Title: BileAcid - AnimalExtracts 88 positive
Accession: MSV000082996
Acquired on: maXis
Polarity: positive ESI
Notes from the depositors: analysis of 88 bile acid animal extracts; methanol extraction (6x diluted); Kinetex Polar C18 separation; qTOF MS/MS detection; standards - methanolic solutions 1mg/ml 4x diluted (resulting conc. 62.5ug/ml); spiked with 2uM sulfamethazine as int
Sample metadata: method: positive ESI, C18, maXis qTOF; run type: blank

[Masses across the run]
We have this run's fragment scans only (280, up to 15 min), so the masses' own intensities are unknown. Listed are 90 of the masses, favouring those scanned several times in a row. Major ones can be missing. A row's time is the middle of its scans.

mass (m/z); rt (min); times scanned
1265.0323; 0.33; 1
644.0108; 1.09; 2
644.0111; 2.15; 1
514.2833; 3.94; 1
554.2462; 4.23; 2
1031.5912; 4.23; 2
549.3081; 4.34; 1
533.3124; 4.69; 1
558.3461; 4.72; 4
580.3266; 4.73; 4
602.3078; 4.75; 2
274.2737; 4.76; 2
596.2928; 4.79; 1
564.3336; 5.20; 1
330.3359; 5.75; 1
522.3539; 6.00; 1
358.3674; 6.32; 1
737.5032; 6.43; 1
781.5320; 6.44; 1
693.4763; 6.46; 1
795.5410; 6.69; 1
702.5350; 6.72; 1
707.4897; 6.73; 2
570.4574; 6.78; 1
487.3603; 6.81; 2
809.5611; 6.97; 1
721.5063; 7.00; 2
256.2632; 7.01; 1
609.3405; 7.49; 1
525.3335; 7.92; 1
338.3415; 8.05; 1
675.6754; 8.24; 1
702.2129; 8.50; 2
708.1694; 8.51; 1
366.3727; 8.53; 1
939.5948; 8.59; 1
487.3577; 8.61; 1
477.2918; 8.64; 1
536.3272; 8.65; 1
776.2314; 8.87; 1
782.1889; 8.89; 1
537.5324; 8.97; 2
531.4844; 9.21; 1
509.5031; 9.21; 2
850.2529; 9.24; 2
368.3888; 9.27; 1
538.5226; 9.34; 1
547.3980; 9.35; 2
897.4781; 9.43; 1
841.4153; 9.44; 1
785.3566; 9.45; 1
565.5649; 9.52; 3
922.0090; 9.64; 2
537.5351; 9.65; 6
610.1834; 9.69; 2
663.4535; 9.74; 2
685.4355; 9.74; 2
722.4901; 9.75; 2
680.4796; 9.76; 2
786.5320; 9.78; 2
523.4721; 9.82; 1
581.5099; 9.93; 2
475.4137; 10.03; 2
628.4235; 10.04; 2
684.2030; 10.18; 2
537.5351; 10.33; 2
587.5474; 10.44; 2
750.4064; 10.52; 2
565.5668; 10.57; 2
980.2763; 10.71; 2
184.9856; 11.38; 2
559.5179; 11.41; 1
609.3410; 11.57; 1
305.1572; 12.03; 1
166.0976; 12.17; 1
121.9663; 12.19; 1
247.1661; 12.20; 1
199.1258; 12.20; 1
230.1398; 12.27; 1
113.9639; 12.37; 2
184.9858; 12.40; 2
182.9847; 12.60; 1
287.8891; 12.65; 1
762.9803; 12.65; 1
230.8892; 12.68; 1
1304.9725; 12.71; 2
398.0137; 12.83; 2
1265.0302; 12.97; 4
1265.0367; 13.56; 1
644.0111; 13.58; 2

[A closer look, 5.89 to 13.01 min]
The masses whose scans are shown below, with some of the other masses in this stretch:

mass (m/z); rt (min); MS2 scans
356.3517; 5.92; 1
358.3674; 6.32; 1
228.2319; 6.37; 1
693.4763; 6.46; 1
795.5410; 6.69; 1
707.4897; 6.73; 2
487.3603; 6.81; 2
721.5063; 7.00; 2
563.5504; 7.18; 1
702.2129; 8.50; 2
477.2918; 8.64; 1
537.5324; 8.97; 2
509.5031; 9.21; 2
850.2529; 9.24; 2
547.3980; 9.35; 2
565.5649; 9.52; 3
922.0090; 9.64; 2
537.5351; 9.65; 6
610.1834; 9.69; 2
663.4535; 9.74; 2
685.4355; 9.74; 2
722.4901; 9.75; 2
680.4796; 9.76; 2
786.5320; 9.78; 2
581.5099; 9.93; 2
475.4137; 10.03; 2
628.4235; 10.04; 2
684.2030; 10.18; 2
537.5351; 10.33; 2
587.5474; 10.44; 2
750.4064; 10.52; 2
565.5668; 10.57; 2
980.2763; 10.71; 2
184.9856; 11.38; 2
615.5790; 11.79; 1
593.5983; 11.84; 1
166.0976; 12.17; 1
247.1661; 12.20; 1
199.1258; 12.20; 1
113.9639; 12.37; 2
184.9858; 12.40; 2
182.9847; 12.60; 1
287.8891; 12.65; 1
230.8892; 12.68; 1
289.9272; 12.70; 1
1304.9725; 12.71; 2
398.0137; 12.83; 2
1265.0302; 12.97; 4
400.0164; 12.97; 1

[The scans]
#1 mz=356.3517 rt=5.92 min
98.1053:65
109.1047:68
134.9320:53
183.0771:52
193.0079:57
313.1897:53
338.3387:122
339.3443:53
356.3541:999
Tentative composition C22H46NO2+.

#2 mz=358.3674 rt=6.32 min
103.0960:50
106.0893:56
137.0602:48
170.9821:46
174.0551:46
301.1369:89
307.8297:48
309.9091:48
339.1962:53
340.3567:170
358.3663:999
C22H48NO2+; most likely C22H47NO2 as [M+H]+. No structure assigned.

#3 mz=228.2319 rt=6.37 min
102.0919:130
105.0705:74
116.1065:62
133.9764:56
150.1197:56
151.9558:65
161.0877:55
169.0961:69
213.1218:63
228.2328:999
C14H30NO+; most likely C14H29NO as [M+H]+. No structure assigned.

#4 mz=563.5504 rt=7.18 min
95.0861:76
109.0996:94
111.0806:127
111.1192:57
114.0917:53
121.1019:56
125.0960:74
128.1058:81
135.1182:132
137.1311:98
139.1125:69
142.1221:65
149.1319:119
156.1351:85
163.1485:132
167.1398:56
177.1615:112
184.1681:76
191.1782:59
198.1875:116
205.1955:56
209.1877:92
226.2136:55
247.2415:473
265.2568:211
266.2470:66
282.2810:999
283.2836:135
Tentative composition C36H71N2O2+. The call may need more than this one scan.

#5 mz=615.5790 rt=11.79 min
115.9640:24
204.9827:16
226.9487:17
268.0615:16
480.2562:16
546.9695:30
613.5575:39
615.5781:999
Reads as inorganic or metal-containing ion.

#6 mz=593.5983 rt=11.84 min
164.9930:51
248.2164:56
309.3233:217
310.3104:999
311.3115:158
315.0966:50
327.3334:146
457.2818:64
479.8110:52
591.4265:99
Tentative composition C38H77N2O2+. The call may need more than this one scan.
Fragment ions:
- m/z 310.3104 C20H40NO+
Ranked candidates for C38H76N2O2 [M+H]+:
- CCCCCCCCCCCCCCCCCC(=O)NCCNC(=O)CCCCCCCCCCCCCCCCC (0.41)
- something else (0.59)

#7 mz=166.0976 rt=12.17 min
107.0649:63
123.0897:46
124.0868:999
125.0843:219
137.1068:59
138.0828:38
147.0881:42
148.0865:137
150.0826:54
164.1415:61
C8H12N3O+; most likely C8H11N3O as [M+H]+. No structure assigned.
Fragment ions:
- m/z 124.0868 C6H10N3+ (loss of C2H2O)
- m/z 148.0865 C8H10N3+ (loss of H2O)
Ranked candidates for C8H11N3O [M+H]+:
- N-(2,5-dimethylpyrimidin-4-yl)acetamide, CC(=O)Nc1nc(C)ncc1C (in silico) (0.09)
- CC(=O)Nc1cnc(C)nc1C (in silico) (0.04)
- CC(=O)Nc1nc(C)cnc1C (in silico) (0.04)
- something else (0.83)

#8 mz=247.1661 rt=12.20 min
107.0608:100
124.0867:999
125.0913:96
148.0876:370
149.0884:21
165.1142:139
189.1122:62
Tentative composition C12H19N6+.
Fragment ions:
- m/z 107.0608 C6H7N2+
- m/z 124.0867 C6H10N3+
- m/z 148.0876 C8H10N3+ (loss of C4H9N3)
- m/z 165.1142 C8H13N4+ (loss of C4H6N2)

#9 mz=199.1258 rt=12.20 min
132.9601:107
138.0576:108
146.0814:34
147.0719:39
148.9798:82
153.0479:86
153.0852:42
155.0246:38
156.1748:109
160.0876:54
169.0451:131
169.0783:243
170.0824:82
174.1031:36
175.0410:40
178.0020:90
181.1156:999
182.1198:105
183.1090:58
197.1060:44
Neutral losses: H2O to 181.1156.

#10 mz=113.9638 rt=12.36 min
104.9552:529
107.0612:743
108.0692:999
Reads as inorganic or metal-containing ion. This scan alone may not settle the call.

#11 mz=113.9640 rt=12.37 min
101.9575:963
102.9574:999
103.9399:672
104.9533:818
Reads as inorganic or metal-containing ion.

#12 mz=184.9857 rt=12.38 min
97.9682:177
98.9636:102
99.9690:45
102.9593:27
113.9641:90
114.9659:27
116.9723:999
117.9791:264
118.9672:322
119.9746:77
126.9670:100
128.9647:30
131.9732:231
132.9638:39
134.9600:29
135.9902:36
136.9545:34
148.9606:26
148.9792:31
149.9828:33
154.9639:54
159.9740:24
Reads as inorganic or metal-containing ion.

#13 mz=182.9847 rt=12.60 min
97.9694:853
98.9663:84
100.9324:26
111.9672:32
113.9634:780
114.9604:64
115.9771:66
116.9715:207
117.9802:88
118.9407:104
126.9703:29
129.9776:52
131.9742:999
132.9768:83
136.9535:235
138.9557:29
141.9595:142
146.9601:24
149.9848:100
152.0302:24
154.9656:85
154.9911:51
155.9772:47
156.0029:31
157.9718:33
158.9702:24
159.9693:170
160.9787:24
Reads as inorganic or metal-containing ion.

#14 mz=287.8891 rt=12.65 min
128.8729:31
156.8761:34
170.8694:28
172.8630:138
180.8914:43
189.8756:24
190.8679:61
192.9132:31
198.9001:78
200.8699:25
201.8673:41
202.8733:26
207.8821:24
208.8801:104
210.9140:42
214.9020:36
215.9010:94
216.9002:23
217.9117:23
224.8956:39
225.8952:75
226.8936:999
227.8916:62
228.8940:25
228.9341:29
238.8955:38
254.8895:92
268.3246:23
Reads as inorganic or metal-containing ion.

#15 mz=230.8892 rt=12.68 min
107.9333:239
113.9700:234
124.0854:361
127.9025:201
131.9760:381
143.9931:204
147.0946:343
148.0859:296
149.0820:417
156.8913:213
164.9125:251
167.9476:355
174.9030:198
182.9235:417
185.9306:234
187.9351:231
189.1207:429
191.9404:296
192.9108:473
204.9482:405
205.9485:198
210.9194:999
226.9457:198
Reads as inorganic or metal-containing ion.

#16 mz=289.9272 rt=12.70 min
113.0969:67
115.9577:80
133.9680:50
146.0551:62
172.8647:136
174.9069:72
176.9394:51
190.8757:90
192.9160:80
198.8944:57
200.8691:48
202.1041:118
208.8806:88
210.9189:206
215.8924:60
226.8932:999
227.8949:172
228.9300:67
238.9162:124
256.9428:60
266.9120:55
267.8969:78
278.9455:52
Reads as inorganic or metal-containing ion.

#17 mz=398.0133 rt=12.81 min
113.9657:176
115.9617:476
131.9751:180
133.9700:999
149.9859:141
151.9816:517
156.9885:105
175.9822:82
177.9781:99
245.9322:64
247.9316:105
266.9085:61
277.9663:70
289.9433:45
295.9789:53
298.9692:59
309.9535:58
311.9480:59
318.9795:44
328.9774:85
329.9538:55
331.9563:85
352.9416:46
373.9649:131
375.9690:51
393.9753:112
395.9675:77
Reads as inorganic or metal-containing ion.

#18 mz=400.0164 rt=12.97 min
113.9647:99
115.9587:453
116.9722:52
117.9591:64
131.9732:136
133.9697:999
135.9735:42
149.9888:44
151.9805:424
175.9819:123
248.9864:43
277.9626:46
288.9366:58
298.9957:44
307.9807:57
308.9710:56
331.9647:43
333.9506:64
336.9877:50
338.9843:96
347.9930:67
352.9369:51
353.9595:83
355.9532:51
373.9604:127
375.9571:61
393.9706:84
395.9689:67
Reads as inorganic or metal-containing ion.

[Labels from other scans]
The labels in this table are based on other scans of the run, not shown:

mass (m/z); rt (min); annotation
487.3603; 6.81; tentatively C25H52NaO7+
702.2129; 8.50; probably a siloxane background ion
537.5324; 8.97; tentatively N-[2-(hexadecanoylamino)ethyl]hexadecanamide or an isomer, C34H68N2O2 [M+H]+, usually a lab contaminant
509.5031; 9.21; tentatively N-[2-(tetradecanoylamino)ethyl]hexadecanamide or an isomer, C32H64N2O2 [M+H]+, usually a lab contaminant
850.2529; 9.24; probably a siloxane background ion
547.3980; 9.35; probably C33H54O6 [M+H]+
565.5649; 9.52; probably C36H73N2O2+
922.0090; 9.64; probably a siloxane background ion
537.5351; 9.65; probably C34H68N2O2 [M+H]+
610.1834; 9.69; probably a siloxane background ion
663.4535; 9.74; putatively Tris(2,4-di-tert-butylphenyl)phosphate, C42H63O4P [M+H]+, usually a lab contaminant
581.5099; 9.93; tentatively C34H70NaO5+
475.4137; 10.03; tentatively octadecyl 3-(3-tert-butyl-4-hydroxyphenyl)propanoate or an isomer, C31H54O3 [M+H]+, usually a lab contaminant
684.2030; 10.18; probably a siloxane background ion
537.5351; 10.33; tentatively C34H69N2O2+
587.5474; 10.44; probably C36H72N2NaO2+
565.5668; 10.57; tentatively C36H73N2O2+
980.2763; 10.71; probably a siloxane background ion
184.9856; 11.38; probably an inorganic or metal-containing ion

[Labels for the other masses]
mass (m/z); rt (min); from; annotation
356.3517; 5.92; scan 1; tentatively C22H46NO2+
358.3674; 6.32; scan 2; probably C22H47NO2 [M+H]+
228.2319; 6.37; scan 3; probably C14H29NO [M+H]+
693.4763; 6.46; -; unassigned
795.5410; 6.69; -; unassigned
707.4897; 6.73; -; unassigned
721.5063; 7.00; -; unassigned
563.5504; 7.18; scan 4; tentatively C36H71N2O2+
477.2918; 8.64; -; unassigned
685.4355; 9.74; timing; probably [M+Na]+ of the molecule that gives 663.4535 (putatively Tris(2,4-di-tert-butylphenyl)phosphate), usually a lab contaminant
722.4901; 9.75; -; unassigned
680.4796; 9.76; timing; probably [M+NH4]+ of the molecule that gives 663.4535 (putatively Tris(2,4-di-tert-butylphenyl)phosphate), usually a lab contaminant
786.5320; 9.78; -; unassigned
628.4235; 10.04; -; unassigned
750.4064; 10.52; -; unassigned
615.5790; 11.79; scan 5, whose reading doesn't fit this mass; unassigned
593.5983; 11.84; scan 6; tentatively C38H77N2O2+
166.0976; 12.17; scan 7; probably C8H11N3O [M+H]+
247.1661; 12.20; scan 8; tentatively C12H19N6+
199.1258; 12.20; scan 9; unassigned
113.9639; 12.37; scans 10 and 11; probably an inorganic or metal-containing ion
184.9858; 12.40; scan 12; probably an inorganic or metal-containing ion
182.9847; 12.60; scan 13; probably an inorganic or metal-containing ion
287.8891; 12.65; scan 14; probably an inorganic or metal-containing ion
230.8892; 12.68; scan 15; probably an inorganic or metal-containing ion
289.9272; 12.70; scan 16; probably an inorganic or metal-containing ion
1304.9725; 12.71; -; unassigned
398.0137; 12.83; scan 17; probably an inorganic or metal-containing ion
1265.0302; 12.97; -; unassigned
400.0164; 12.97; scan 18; probably an inorganic or metal-containing ion

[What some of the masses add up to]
- At 9.74 min, 3 masses probably come from one molecule, putatively Tris(2,4-di-tert-butylphenyl)phosphate (C42H63O4P), usually a lab contaminant: 663.4535 [M+H]+, 685.4355 [M+Na]+ and 680.4796 [M+NH4]+.